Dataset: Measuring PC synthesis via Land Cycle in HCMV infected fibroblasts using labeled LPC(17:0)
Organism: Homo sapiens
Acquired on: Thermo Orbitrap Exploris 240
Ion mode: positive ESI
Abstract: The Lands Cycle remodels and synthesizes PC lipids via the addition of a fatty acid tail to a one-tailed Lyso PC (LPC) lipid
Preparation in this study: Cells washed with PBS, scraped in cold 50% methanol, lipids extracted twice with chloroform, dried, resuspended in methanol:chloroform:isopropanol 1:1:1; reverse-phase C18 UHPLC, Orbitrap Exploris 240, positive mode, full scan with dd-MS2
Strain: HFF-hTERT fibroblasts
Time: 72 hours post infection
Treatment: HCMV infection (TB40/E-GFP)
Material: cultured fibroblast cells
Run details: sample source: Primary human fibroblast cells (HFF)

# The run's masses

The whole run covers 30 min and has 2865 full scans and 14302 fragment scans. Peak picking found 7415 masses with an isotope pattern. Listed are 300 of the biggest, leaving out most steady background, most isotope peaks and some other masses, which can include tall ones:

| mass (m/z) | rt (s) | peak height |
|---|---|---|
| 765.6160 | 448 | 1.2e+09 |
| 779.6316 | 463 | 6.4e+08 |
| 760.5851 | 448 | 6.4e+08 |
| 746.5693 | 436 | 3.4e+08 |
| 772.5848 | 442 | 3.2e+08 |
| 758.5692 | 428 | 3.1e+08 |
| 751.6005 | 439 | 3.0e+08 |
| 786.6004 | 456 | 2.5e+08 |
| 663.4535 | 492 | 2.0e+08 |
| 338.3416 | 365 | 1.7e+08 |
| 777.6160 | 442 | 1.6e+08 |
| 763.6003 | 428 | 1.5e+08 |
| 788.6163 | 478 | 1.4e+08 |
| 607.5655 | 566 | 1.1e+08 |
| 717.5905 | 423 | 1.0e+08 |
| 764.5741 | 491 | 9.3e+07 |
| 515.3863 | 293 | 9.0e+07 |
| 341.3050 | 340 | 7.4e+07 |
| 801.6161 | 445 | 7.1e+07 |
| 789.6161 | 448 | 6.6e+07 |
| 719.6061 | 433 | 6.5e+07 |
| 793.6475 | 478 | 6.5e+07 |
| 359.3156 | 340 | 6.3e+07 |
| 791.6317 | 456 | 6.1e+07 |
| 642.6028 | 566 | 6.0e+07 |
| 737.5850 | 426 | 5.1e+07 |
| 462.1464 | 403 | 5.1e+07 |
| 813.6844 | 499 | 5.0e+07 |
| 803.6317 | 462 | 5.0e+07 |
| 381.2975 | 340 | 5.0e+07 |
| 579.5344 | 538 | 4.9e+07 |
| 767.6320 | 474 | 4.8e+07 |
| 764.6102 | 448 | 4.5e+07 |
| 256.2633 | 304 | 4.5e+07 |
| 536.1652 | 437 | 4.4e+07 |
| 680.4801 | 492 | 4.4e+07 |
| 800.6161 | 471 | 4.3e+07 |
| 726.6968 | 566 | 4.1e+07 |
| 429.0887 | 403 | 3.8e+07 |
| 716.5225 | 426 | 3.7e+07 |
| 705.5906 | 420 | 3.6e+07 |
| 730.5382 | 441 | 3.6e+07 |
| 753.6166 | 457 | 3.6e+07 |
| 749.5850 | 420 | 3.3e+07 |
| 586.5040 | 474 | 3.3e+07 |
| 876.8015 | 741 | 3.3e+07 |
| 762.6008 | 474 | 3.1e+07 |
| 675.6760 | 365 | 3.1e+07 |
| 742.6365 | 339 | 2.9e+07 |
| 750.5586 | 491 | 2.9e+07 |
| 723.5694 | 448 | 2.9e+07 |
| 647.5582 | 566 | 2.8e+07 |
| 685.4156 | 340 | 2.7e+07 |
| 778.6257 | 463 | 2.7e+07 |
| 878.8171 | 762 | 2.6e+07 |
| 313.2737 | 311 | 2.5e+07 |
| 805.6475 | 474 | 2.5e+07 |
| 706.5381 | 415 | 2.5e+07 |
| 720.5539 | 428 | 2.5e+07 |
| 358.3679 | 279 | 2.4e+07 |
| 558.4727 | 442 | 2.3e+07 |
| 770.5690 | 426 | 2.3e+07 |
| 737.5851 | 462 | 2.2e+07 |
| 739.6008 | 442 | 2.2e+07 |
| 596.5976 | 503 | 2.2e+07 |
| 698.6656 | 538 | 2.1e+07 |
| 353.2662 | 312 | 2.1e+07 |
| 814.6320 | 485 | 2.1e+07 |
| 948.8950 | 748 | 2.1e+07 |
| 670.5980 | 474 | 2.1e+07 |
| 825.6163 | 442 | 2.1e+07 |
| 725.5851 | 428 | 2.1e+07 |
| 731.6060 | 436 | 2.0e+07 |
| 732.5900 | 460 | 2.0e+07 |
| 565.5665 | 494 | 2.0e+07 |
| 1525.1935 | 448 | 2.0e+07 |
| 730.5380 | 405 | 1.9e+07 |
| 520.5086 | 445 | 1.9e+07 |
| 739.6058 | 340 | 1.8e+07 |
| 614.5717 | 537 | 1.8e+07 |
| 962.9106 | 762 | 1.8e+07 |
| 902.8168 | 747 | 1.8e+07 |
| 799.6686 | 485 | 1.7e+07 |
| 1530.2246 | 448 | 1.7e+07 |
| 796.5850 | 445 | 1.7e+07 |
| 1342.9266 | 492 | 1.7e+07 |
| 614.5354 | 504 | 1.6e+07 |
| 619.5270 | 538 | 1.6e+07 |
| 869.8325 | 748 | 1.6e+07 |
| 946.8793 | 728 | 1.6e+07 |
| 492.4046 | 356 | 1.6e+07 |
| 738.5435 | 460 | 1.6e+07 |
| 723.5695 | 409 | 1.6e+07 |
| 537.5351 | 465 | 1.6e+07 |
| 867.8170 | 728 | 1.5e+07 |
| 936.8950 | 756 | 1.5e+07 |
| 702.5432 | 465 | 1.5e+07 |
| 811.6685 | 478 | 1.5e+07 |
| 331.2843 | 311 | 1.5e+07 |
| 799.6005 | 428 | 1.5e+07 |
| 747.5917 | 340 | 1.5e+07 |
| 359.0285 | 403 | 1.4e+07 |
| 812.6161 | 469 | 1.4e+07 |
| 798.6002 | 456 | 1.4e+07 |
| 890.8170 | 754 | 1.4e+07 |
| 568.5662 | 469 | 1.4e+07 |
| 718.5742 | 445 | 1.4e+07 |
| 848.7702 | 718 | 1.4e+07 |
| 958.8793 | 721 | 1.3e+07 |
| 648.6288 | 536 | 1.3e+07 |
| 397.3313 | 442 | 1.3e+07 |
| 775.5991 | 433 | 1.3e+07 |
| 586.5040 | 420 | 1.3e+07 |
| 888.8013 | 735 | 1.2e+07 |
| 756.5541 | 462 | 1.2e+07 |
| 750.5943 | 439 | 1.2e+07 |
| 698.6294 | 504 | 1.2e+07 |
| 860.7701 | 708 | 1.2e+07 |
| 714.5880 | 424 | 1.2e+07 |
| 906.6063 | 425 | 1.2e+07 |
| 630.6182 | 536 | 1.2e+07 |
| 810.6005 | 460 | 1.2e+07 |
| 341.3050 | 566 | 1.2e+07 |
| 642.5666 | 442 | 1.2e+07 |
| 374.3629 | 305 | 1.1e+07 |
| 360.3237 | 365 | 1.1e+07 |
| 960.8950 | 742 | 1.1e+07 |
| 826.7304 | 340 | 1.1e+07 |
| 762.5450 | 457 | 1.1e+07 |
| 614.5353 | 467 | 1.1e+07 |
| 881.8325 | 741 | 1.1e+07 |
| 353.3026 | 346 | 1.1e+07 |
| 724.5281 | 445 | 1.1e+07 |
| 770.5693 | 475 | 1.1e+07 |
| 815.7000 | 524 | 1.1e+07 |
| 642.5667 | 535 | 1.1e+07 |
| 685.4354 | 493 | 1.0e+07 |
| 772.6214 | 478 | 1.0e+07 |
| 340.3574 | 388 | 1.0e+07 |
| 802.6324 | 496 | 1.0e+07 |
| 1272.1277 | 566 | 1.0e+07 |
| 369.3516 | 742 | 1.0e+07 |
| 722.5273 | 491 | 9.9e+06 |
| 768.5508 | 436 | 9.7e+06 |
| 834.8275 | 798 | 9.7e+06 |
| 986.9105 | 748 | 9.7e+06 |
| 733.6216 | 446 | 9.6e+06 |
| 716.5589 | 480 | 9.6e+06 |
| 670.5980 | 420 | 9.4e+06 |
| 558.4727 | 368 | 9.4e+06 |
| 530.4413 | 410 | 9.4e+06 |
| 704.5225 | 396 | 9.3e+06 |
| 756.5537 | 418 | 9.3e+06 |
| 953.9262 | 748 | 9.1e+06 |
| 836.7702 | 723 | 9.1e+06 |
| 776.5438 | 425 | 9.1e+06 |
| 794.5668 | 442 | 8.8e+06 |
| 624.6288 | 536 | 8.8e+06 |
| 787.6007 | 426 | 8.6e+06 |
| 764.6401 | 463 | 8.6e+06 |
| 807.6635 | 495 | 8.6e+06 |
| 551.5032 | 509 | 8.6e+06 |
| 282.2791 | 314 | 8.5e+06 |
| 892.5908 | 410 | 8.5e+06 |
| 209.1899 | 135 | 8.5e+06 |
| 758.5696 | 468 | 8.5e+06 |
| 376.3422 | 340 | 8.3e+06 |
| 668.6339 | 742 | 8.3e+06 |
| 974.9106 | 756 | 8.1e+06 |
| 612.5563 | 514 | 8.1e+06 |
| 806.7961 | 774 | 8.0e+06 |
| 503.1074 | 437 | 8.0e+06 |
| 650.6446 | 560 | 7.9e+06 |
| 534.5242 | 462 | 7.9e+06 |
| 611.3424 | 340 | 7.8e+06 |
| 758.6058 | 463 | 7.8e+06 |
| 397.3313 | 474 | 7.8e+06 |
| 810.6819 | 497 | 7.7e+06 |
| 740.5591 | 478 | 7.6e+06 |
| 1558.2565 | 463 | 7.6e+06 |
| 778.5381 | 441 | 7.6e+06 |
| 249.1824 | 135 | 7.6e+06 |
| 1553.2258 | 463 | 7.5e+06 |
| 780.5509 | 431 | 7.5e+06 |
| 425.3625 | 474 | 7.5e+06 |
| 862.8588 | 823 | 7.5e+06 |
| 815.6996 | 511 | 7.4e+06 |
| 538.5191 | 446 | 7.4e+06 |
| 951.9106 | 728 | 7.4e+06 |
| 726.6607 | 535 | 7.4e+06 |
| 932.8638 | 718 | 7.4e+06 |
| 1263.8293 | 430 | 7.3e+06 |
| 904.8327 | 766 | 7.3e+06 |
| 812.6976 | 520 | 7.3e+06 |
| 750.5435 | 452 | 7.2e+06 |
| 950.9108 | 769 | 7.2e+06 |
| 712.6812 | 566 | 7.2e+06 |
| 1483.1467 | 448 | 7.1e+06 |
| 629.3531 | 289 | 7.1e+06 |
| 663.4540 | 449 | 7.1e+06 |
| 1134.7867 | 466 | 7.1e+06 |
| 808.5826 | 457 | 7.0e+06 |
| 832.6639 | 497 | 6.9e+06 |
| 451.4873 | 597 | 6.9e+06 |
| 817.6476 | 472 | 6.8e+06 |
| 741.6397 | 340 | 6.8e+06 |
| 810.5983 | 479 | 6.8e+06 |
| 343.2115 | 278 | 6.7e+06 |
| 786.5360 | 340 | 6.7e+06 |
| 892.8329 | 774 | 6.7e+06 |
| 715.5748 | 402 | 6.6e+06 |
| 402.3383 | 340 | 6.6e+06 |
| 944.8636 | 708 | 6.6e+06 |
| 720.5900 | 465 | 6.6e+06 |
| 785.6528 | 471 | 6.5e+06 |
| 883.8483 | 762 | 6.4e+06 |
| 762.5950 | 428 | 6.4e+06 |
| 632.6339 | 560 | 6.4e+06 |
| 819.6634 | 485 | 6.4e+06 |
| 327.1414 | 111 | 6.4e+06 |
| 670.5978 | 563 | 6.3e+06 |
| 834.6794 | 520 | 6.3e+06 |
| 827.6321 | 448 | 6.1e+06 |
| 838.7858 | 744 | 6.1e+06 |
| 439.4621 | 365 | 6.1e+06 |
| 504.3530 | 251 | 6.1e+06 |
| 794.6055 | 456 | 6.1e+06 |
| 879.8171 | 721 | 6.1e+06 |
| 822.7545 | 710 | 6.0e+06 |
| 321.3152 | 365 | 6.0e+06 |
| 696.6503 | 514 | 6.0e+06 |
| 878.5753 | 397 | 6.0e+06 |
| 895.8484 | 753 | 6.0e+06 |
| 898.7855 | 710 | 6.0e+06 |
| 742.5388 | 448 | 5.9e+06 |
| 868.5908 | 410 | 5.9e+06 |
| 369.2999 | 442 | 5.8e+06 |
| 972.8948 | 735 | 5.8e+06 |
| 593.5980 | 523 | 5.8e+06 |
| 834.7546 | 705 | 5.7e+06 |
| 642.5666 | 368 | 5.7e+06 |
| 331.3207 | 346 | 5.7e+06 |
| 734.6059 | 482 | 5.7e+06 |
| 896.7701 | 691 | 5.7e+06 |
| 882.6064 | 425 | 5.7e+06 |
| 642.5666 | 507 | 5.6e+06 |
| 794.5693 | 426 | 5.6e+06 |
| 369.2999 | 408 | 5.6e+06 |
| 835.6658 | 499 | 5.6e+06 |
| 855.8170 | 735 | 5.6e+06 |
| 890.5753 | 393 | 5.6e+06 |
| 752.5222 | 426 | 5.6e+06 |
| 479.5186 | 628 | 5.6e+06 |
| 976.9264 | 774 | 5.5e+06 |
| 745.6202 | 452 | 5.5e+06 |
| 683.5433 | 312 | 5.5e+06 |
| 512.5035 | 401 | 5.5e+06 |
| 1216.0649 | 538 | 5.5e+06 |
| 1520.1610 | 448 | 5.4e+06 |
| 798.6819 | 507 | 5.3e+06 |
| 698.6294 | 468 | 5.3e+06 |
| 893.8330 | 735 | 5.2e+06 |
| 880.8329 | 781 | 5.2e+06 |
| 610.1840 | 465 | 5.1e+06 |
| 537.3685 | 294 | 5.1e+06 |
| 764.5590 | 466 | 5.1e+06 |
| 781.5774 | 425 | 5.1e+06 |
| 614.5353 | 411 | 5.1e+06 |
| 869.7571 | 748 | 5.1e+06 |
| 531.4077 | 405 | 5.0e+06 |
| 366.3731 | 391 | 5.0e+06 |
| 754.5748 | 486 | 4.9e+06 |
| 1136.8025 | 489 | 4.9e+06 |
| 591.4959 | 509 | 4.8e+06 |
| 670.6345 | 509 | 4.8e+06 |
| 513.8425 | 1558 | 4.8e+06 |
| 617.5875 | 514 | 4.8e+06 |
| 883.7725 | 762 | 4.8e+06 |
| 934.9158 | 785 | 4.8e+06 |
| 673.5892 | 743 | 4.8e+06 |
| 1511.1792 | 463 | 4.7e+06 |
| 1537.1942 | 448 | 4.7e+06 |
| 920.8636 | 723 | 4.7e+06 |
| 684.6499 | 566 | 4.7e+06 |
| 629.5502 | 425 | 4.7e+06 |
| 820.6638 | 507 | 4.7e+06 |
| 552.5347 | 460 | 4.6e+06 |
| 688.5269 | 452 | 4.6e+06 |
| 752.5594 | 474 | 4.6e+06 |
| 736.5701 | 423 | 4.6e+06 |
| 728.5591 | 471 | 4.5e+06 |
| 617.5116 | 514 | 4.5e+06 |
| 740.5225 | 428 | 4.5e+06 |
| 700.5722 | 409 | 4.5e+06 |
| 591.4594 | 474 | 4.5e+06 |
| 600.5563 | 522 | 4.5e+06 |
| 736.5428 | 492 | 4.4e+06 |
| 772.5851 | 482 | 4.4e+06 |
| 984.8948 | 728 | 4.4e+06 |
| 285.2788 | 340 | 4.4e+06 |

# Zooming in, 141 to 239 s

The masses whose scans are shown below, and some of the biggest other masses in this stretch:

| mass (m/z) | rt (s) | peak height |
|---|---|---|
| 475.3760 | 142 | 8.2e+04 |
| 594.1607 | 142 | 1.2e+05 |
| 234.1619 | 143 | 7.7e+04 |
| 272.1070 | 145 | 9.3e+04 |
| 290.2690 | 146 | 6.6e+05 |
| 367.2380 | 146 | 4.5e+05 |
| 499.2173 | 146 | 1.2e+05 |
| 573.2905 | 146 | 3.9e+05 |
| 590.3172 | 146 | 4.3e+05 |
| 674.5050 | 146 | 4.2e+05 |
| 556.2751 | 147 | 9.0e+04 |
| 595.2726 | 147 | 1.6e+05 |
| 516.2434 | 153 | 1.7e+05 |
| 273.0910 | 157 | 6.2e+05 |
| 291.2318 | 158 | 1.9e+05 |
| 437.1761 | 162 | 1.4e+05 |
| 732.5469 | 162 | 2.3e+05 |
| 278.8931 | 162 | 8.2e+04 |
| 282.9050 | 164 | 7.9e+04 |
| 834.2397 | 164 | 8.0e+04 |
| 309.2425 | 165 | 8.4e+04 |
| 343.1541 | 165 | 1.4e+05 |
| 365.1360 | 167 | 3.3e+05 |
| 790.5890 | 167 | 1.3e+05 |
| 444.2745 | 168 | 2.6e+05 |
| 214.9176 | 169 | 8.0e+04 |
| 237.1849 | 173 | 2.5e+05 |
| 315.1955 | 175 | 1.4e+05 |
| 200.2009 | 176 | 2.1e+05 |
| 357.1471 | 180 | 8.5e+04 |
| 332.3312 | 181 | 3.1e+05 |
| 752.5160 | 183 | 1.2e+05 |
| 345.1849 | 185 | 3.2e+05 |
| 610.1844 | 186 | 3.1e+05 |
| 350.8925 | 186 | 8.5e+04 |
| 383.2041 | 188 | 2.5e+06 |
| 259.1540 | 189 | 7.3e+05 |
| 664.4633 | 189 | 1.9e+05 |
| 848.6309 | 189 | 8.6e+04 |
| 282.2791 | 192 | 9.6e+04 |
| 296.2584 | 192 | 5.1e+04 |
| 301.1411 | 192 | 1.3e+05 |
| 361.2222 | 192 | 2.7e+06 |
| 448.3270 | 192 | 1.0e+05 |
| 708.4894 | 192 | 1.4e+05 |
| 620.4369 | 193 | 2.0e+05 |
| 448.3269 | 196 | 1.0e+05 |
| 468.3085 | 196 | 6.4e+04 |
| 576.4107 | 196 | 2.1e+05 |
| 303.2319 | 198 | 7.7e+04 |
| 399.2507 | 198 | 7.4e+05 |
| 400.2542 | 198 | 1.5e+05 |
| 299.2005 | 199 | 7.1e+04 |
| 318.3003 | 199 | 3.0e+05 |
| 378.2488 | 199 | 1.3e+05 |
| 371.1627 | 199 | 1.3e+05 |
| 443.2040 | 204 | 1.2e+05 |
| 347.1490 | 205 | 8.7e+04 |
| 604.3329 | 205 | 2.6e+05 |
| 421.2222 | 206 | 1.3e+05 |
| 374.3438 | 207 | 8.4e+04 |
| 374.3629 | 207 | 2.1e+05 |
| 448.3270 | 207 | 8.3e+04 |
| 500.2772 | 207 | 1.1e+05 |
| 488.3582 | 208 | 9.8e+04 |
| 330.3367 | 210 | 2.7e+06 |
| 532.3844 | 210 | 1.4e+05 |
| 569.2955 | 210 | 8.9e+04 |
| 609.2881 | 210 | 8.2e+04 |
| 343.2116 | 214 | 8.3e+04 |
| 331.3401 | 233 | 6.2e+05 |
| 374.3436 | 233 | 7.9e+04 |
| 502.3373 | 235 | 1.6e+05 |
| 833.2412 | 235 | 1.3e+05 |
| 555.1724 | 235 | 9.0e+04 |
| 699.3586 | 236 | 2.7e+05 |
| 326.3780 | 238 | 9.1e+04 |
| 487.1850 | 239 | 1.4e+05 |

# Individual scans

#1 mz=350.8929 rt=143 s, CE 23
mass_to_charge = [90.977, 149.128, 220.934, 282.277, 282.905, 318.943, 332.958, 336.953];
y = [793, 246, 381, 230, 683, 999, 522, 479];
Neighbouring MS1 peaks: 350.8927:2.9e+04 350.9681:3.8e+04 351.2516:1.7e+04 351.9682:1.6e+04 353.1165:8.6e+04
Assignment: Reads as inorganic or metal-containing ion. The spectrum may be mixed.

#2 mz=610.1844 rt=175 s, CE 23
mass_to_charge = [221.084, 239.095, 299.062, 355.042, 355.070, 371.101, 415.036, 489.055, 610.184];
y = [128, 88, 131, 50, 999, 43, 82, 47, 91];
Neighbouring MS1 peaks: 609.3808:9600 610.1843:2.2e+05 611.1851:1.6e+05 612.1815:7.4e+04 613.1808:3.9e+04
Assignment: Reads as siloxane background ion.

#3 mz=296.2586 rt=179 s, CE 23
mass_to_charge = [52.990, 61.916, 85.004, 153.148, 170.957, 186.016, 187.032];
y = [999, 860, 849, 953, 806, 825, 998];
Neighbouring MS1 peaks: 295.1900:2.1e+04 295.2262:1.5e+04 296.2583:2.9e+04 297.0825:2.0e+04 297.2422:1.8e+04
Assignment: The ion is C18H34NO2+. A better scan would help confirm this. Some main peaks are unassigned, so the spectrum may be mixed.

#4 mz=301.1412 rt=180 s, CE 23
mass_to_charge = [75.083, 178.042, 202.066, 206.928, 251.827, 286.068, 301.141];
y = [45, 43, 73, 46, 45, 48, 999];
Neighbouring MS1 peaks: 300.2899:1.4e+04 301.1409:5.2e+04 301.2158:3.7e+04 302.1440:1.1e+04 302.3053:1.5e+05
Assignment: Best ion formula, uncertain: C16H22NaO4+. A better scan would help confirm this.

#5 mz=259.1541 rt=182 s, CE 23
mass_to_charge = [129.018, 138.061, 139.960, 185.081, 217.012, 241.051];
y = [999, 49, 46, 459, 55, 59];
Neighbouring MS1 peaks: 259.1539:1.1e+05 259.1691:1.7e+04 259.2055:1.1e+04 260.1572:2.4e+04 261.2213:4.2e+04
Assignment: C13H23O5+; most likely C13H22O5 as [M+H]+. No structure assigned.
Ranked candidates for C13H22O5 [M+H]+: dibutyl 3-oxopentanedioate, CCCCOC(=O)CC(=O)CC(=O)OCCCC: 0.08 | dibutyl 2-acetylpropanedioate, CCCCOC(=O)C(C(C)=O)C(=O)OCCCC: 0.04 | other: 0.88
Annotated peaks: 185.081 C9H13O4+ loss of C4H10O | 129.018 C5H5O4+

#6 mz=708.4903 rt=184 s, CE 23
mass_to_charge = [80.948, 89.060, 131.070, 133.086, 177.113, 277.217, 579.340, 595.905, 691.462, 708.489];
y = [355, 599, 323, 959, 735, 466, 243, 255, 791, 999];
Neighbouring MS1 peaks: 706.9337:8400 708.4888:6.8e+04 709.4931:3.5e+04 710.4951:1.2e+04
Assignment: C36H70NO12+; most likely C36H66O12 as [M+NH4]+. No structure assigned.
Ranked candidates for C36H66O12 [M+NH4]+: CCCCCCCCc1ccc(OCCOCCOCCOCCOCCOCCOCCOCCOCCOCCOCCO)cc1: 0.42 | Octoxynol-11, CC(C)(C)CC(C)(C)c1ccc(OCCOCCOCCOCCOCCOCCOCCOCCOCCOCCOCCO)cc1: 0.36 | other: 0.22
Annotated peaks: 708.489 precursor | 691.462 C36H67O12+ loss of NH3 | 277.217 C18H29O2+ | 177.113 C8H17O4+ | 133.086 C6H13O3+ | 131.070 C6H11O3+ | 89.060 C4H9O2+

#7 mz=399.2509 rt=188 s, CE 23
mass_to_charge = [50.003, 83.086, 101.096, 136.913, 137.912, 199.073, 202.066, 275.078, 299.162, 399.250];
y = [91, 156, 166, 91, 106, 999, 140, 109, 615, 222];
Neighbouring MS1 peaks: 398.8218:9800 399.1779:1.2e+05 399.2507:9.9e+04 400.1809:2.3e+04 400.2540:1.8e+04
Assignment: [M+H]+ of C18H39O7P: Tri(butoxyethyl)phosphate, CCCCOCCOP(=O)(OCCOCCCC)OCCOCCCC.
Ranked candidates for C18H39O7P [M+H]+: Tri(butoxyethyl)phosphate, CCCCOCCOP(=O)(OCCOCCCC)OCCOCCCC: 0.91 | other: 0.09
Annotated peaks: 399.250 precursor | 299.162 C12H28O6P+ (piece *OP(=O)(OCCOCCCC)OCCOCCCC) | 199.073 C6H16O5P+ | 101.096 C6H13O+ (piece *CCOCCCC) | 83.086 C6H11+

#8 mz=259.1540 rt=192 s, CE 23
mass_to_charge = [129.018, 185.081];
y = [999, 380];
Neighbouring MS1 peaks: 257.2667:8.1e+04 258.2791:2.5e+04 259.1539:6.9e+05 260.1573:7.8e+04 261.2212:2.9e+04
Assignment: C13H23O5+; most likely C13H22O5 as [M+H]+. No structure assigned. Likely class: Keto acids and derivatives.
Ranked candidates for C13H22O5 [M+H]+: bis(2-methylpropyl) 3-oxopentanedioate, CC(C)COC(=O)CC(=O)CC(=O)OCC(C)C: 0.06 | dibutyl 3-oxopentanedioate, CCCCOC(=O)CC(=O)CC(=O)OCCCC: 0.06 | dibutyl 2-acetylpropanedioate, CCCCOC(=O)C(C(C)=O)C(=O)OCCCC: 0.06 | bis(2-methylpropyl) 2-acetylpropanedioate, CC(=O)C(C(=O)OCC(C)C)C(=O)OCC(C)C: 0.05 | other: 0.77
Annotated peaks: 185.081 C9H13O4+ loss of C4H10O | 129.018 C5H5O4+

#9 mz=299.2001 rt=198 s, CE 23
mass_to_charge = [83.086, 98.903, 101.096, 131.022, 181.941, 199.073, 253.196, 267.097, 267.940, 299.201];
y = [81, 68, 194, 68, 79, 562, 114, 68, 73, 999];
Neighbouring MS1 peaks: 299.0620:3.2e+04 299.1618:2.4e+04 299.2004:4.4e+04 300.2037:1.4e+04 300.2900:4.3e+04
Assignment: Best ion formula, uncertain: C20H27O2+. A better scan would help confirm this. The spectrum may be mixed.

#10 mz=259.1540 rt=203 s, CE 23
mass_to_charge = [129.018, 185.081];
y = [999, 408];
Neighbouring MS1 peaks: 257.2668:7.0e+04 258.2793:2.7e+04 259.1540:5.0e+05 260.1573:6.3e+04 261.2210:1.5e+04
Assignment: C13H23O5+; most likely C13H22O5 as [M+H]+. No structure assigned. Likely class: Keto acids and derivatives.
Ranked candidates for C13H22O5 [M+H]+: bis(2-methylpropyl) 3-oxopentanedioate, CC(C)COC(=O)CC(=O)CC(=O)OCC(C)C: 0.06 | dibutyl 3-oxopentanedioate, CCCCOC(=O)CC(=O)CC(=O)OCCCC: 0.06 | dibutyl 2-acetylpropanedioate, CCCCOC(=O)C(C(C)=O)C(=O)OCCCC: 0.06 | bis(2-methylpropyl) 2-acetylpropanedioate, CC(=O)C(C(=O)OCC(C)C)C(=O)OCC(C)C: 0.05 | other: 0.77
Annotated peaks: 185.081 C9H13O4+ loss of C4H10O | 129.018 C5H5O4+

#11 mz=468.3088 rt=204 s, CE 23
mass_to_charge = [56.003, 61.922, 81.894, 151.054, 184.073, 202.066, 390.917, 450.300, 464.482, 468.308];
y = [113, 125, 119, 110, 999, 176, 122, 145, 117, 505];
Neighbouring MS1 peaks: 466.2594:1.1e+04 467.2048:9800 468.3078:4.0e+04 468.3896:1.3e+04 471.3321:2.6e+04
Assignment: The ion is C22H47NO7P+.
Annotated peaks: 468.308 precursor | 184.073 C5H15NO4P+ | 151.054 C12H7+

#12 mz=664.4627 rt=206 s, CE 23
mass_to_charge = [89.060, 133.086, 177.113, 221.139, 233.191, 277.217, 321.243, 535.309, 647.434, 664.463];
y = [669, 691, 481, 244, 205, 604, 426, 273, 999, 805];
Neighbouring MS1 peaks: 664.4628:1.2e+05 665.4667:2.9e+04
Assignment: The ion is C34H66NO11+.
Annotated peaks: 664.463 precursor | 277.217 C18H29O2+ | 221.139 C10H21O5+ | 177.113 C8H17O4+ | 133.086 C6H13O3+ | 89.060 C4H9O2+

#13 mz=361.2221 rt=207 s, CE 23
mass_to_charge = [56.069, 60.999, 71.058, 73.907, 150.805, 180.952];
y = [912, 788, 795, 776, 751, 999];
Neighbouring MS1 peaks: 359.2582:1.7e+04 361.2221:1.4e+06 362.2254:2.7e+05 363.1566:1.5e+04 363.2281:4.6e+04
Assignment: Best ion formula, uncertain: C18H33O7+. Another ion of the same compound would help confirm this. Some main peaks are unassigned, so the spectrum may be mixed.

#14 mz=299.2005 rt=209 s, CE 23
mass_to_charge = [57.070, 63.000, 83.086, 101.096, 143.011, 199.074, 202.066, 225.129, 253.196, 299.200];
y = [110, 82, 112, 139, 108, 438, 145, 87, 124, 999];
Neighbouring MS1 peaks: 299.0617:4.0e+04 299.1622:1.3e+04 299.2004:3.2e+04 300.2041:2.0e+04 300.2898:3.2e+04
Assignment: Unassigned. The spectrum may be mixed.

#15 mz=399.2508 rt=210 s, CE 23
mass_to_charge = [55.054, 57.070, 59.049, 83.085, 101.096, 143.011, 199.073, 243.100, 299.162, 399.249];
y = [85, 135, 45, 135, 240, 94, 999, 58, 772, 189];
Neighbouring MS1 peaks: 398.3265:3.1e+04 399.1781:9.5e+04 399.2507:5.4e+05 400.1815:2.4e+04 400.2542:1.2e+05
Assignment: Tri(butoxyethyl)phosphate, C18H39O7P, [M+H]+, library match (level 2). SMILES CCCCOCCOP(=O)(OCCOCCCC)OCCOCCCC.
Annotated peaks: 399.249 precursor | 299.162 C12H28O6P+ (piece *OP(=O)(OCCOCCCC)OCCOCCCC) | 243.100 C8H20O6P+ | 199.073 C6H16O5P+ | 143.011 C2H8O5P+ | 101.096 C6H13O+ (piece *CCOCCCC) | 83.085 C6H11+ | 59.049 C3H7O+ | 57.070 C4H9+ (piece *CCCC) | 55.054 C4H7+

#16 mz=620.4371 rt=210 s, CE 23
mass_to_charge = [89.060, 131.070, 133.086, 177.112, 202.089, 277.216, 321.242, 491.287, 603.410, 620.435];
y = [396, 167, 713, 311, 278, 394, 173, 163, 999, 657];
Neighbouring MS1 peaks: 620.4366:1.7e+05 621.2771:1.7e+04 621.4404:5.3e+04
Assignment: [M+NH4]+ of C32H58O10; best candidate, uncertain: Igepal CA, CC(C)(C)CC(C)(C)c1ccc(OCCOCCOCCOCCOCCOCCOCCOCCOCCO)cc1.
Ranked candidates for C32H58O10 [M+NH4]+: Igepal CA, CC(C)(C)CC(C)(C)c1ccc(OCCOCCOCCOCCOCCOCCOCCOCCOCCO)cc1: 0.67 | CCCCCCCCc1ccc(OCCOCCOCCOCCOCCOCCOCCOCCOCCO)cc1: 0.06 | other: 0.27
Annotated peaks: 620.435 precursor | 603.410 C32H59O10+ loss of NH3 | 321.242 C20H33O3+ | 277.216 C18H29O2+ | 177.112 C8H17O4+ | 133.086 C6H13O3+ | 131.070 C6H11O3+ | 89.060 C4H9O2+

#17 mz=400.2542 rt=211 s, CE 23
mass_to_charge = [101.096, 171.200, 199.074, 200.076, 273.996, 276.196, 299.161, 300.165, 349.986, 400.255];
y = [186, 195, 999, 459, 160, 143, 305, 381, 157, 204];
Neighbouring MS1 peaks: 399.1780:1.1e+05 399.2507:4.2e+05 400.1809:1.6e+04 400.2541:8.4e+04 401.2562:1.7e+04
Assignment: The ion is C18H40O7P+. What was isolated is the M+1 isotope of that ion.

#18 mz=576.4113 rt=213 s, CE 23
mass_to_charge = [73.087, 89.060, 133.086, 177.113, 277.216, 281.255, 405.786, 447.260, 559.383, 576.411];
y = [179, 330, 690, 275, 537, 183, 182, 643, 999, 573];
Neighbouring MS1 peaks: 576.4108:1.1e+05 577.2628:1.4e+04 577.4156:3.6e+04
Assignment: Likely Anapoe-X-114, CC(C)(C)CC(C)(C)c1ccc(OCCOCCOCCOCCOCCOCCOCCOCCO)cc1 (C30H54O9, [M+NH4]+). Likely class: Benzene and substituted derivatives.
Ranked candidates for C30H54O9 [M+NH4]+: Anapoe-X-114, CC(C)(C)CC(C)(C)c1ccc(OCCOCCOCCOCCOCCOCCOCCOCCO)cc1: 0.71 | CCCCCCCCc1ccc(OCCOCCOCCOCCOCCOCCOCCOCCO)cc1: 0.05 | other: 0.24
Annotated peaks: 576.411 precursor | 559.383 C30H55O9+ loss of NH3 | 447.260 C22H39O9+ (piece *c1ccc(OCCOCCOCCOCCOCCOCCOCCOCCO)cc1) | 277.216 C18H29O2+ (piece *CCOCCOc1ccc(C(C)(C)CC(C)(C)C)cc1) | 177.113 C8H17O4+ (piece *CCOCCOCCOCCO) | 133.086 C6H13O3+ (piece *CCOCCOCCO) | 89.060 C4H9O2+ (piece *CCOCCO)

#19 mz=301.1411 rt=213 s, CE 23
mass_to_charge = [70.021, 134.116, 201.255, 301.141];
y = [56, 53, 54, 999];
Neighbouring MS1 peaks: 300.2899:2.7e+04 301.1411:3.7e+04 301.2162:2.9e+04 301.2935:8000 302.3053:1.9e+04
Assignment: Best ion formula, uncertain: C16H22NaO4+. A better scan would help confirm this. The spectrum may be mixed.

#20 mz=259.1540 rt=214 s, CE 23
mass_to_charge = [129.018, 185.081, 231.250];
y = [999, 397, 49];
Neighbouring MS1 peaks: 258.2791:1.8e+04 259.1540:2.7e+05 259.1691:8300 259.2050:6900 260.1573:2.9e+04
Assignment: C13H23O5+; most likely C13H22O5 as [M+H]+. No structure assigned. A better scan would help confirm this.
Ranked candidates for C13H22O5 [M+H]+: dibutyl 3-oxopentanedioate, CCCCOC(=O)CC(=O)CC(=O)OCCCC: 0.07 | dibutyl 2-acetylpropanedioate, CCCCOC(=O)C(C(C)=O)C(=O)OCCCC: 0.04 | other: 0.89
Annotated peaks: 185.081 C9H13O4+ loss of C4H10O | 129.018 C5H5O4+

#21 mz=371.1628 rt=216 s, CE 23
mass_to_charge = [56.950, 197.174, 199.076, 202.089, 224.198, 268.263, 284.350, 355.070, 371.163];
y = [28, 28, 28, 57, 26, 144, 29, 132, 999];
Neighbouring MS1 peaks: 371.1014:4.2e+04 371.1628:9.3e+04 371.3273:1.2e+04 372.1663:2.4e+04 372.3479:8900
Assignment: Reads as siloxane background ion. A better scan would help confirm this.

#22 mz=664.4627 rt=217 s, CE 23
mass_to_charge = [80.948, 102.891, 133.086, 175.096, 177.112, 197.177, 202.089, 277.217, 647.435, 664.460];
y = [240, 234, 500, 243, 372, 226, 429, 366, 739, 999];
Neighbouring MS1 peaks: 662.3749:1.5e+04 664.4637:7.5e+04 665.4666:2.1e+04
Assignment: The ion is C34H66NO11+. Likely class: Benzene and substituted derivatives. A better scan would help confirm this.
Annotated peaks: 664.460 precursor | 647.435 C34H63O11+ loss of NH3 | 277.217 C18H29O2+ | 177.112 C8H17O4+ | 175.096 C8H15O4+ | 133.086 C6H13O3+

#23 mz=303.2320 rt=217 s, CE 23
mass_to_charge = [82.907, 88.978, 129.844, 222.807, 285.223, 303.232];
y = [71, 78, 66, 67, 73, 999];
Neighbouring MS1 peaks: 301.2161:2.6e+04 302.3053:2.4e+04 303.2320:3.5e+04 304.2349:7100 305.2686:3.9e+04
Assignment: Best ion formula, uncertain: C20H31O2+.

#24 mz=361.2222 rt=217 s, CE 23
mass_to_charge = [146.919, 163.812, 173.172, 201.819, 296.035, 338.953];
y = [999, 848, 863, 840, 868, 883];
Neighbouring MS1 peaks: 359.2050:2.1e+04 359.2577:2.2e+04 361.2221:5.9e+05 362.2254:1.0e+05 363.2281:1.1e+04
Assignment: Best ion formula, uncertain: C18H33O7+. Another ion of the same compound would help confirm this. Some main peaks are unassigned, so the spectrum may be mixed.

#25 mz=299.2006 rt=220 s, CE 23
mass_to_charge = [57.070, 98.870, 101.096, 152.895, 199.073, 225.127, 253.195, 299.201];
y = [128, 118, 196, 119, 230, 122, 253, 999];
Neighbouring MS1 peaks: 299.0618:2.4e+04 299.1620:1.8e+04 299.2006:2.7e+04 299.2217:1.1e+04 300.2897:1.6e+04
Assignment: Best ion formula, uncertain: C20H27O2+. The spectrum may be mixed.
Ranked candidates for C20H26O2 [M+H]+: CC(C)c1ccc2c(c1)CC1OC(=O)C3(C)CCCC2(C)C13: 0.10 | 3-butyl-4-(2-butyl-4-hydroxyphenyl)phenol, CCCCc1cc(O)ccc1-c1ccc(O)cc1CCCC: 0.03 | 2,3-dibutyl-4-(2-hydroxyphenyl)phenol, CCCCc1c(O)ccc(-c2ccccc2O)c1CCCC: 0.03 | other: 0.84
Annotated peaks: 299.201 precursor | 253.195 C19H25+ loss of CH2O2 | 225.127 C16H17O+ loss of C4H10O | 101.096 C6H13O+ | 57.070 C4H9+

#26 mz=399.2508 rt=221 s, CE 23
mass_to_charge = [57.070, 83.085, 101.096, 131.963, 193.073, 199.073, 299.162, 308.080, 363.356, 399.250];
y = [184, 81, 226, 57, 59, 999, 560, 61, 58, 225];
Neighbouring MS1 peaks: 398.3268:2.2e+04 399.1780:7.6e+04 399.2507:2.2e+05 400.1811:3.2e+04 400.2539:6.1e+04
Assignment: Tri(butoxyethyl)phosphate, C18H39O7P, [M+H]+, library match (level 2). SMILES CCCCOCCOP(=O)(OCCOCCCC)OCCOCCCC.
Annotated peaks: 399.250 precursor | 299.162 C12H28O6P+ (piece *OP(=O)(OCCOCCCC)OCCOCCCC) | 199.073 C6H16O5P+ | 101.096 C6H13O+ (piece *CCOCCCC) | 83.085 C6H11+ | 57.070 C4H9+ (piece *CCCC)

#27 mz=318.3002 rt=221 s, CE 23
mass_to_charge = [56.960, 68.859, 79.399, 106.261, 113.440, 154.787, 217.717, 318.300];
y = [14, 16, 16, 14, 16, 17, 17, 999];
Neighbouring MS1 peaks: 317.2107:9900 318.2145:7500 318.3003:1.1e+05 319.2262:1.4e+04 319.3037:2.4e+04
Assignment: Best ion formula, uncertain: C18H40NO3+. Another ion of the same compound would help confirm this.

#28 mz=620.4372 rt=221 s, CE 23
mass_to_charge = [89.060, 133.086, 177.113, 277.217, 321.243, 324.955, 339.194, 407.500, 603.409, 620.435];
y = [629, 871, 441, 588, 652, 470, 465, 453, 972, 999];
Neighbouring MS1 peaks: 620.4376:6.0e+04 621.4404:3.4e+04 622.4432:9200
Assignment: [M+NH4]+ of C32H58O10; best candidate, uncertain: Igepal CA, CC(C)(C)CC(C)(C)c1ccc(OCCOCCOCCOCCOCCOCCOCCOCCOCCO)cc1.
Ranked candidates for C32H58O10 [M+NH4]+: Igepal CA, CC(C)(C)CC(C)(C)c1ccc(OCCOCCOCCOCCOCCOCCOCCOCCOCCO)cc1: 0.62 | CCCCCCCCc1ccc(OCCOCCOCCOCCOCCOCCOCCOCCOCCO)cc1: 0.06 | other: 0.32
Annotated peaks: 620.435 precursor | 603.409 C32H59O10+ loss of NH3 | 277.217 C18H29O2+ | 177.113 C8H17O4+ | 133.086 C6H13O3+ | 89.060 C4H9O2+

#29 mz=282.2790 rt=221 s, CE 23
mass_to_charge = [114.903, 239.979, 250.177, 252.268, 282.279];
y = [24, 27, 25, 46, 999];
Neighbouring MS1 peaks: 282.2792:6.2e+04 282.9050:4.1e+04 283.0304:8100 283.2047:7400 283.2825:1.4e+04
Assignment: Best ion formula, uncertain: C18H36NO+.

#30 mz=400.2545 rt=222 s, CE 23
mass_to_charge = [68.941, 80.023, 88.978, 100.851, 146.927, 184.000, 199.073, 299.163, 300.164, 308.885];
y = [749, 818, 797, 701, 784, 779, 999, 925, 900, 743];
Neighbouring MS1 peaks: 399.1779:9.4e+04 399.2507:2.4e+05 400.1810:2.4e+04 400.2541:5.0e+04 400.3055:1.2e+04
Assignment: The ion is C18H40O7P+. What was isolated is the M+1 isotope of that ion.

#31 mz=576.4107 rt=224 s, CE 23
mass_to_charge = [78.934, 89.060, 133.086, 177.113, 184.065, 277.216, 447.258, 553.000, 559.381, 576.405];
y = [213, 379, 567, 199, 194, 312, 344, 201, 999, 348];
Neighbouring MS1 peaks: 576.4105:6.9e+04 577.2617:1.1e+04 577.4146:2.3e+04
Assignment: The ion is C30H58NO9+.
Annotated peaks: 576.405 precursor | 447.258 C22H39O9+ | 277.216 C18H29O2+ | 177.113 C8H17O4+ | 133.086 C6H13O3+ | 89.060 C4H9O2+

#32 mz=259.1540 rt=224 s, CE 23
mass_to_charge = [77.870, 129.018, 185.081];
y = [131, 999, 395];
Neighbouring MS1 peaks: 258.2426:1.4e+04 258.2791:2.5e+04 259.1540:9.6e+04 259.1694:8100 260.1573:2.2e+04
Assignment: Best ion formula, uncertain: C13H23O5+.
Ranked candidates for C13H22O5 [M+H]+: ditert-butyl 2-oxopentanedioate, CC(C)(C)OC(=O)CCC(=O)C(=O)OC(C)(C)C: 0.09 | ditert-butyl 3-oxopentanedioate, CC(C)(C)OC(=O)CC(=O)CC(=O)OC(C)(C)C: 0.03 | other: 0.88
Annotated peaks: 185.081 C9H13O4+ loss of C4H10O | 129.018 C5H5O4+

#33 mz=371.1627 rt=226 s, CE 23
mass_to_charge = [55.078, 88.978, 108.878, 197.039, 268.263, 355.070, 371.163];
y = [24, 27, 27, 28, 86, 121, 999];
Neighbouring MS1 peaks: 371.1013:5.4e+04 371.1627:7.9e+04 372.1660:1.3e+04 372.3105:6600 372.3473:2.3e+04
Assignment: Reads as siloxane background ion. A better scan would help confirm this.

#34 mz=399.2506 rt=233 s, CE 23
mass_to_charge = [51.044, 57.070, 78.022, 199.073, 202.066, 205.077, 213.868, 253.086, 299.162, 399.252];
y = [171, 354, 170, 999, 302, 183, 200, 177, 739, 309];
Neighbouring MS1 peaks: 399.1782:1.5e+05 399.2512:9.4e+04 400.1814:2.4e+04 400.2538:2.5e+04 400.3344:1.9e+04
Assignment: [M+H]+ of C18H39O7P; a weak lead is Tri(butoxyethyl)phosphate, CCCCOCCOP(=O)(OCCOCCCC)OCCOCCCC or something close to it. The spectrum may be mixed.
Ranked candidates for C18H39O7P [M+H]+: Tri(butoxyethyl)phosphate, CCCCOCCOP(=O)(OCCOCCCC)OCCOCCCC: 0.53 | tris[1-(2-methylpropoxy)ethyl] phosphate, CC(C)COC(C)OP(=O)(OC(C)OCC(C)C)OC(C)OCC(C)C: 0.09 | tris(1-ethoxybutyl) phosphate, CCCC(OCC)OP(=O)(OC(CCC)OCC)OC(CCC)OCC: 0.04 | other: 0.34
Annotated peaks: 399.252 precursor | 299.162 C12H28O6P+ | 199.073 C6H16O5P+ | 57.070 C4H9+

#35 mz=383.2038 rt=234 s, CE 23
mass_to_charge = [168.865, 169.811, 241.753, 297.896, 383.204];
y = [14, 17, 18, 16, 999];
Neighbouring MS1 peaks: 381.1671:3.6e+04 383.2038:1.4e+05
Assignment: Best ion formula, uncertain: C18H32NaO7+. Another ion of the same compound would help confirm this.

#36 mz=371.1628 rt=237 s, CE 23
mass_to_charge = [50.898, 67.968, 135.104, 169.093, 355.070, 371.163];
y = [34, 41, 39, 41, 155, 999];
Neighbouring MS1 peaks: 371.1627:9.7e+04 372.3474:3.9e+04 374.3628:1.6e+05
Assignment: Reads as siloxane background ion. A better scan would help confirm this.

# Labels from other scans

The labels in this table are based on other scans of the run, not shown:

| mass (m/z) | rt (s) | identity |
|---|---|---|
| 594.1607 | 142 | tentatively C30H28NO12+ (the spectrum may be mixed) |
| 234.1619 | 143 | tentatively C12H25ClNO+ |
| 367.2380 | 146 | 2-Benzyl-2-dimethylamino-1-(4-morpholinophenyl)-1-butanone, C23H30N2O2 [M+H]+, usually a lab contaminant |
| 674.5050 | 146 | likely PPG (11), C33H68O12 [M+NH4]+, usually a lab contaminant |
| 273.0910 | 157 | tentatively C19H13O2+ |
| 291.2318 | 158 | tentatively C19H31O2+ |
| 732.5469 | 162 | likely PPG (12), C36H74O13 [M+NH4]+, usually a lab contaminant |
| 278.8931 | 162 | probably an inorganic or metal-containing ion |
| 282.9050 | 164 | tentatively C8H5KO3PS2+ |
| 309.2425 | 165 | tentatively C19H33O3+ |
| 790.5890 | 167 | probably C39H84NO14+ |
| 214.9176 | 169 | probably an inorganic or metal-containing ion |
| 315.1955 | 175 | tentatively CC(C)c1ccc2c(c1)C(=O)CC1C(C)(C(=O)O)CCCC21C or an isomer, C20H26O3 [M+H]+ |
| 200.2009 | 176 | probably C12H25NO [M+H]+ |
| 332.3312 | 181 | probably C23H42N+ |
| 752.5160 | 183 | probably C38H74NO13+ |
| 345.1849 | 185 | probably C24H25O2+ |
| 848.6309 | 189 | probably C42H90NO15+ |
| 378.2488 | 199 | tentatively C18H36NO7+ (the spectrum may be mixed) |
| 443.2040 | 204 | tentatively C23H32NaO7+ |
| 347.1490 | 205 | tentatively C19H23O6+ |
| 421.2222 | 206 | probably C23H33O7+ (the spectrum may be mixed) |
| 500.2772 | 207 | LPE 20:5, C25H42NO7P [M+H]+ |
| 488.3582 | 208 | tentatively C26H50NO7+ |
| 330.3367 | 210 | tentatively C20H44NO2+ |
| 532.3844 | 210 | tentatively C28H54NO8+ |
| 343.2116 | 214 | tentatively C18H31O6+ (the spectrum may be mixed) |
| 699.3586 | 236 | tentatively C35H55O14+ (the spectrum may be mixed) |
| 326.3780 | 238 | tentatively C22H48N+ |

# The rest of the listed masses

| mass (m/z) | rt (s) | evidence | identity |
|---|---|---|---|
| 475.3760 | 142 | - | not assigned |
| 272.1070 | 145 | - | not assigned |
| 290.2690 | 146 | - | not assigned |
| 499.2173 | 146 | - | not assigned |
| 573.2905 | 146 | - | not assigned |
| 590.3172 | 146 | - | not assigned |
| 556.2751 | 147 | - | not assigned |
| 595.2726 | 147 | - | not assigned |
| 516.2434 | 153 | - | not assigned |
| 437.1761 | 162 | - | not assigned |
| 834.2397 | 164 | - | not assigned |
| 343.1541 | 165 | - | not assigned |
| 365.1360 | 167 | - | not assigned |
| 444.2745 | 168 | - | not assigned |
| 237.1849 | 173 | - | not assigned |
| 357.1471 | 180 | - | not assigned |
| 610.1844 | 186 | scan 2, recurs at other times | probably a siloxane background ion (perhaps background, or a peak's tail) |
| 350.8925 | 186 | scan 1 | probably an inorganic or metal-containing ion |
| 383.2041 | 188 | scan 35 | tentatively C18H32NaO7+ |
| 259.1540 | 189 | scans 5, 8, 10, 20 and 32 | probably C13H22O5 [M+H]+ |
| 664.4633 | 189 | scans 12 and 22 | C34H66NO11+ |
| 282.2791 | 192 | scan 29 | tentatively C18H36NO+ |
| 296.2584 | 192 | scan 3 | probably C18H34NO2+ (the spectrum may be mixed) |
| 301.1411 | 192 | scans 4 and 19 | tentatively C16H22NaO4+ |
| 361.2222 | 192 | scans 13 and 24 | tentatively C18H33O7+ (the spectrum may be mixed) |
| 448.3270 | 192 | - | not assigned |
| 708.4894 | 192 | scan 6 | probably C36H66O12 [M+NH4]+ |
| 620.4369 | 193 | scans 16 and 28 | tentatively Igepal CA, C32H58O10 [M+NH4]+, usually a lab contaminant |
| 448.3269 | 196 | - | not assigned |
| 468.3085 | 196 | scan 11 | C22H47NO7P+ |
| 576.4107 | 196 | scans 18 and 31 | likely Anapoe-X-114, C30H54O9 [M+NH4]+, usually a lab contaminant |
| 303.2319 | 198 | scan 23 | tentatively C20H31O2+ |
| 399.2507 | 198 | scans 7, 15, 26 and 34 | Tri(butoxyethyl)phosphate, C18H39O7P [M+H]+, usually a lab contaminant |
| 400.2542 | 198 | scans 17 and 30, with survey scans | probably an isotope peak of 399.2507 |
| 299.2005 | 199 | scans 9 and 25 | tentatively C20H27O2+ (the spectrum may be mixed) |
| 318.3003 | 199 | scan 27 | tentatively C18H40NO3+ |
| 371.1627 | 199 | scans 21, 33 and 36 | probably a siloxane background ion |
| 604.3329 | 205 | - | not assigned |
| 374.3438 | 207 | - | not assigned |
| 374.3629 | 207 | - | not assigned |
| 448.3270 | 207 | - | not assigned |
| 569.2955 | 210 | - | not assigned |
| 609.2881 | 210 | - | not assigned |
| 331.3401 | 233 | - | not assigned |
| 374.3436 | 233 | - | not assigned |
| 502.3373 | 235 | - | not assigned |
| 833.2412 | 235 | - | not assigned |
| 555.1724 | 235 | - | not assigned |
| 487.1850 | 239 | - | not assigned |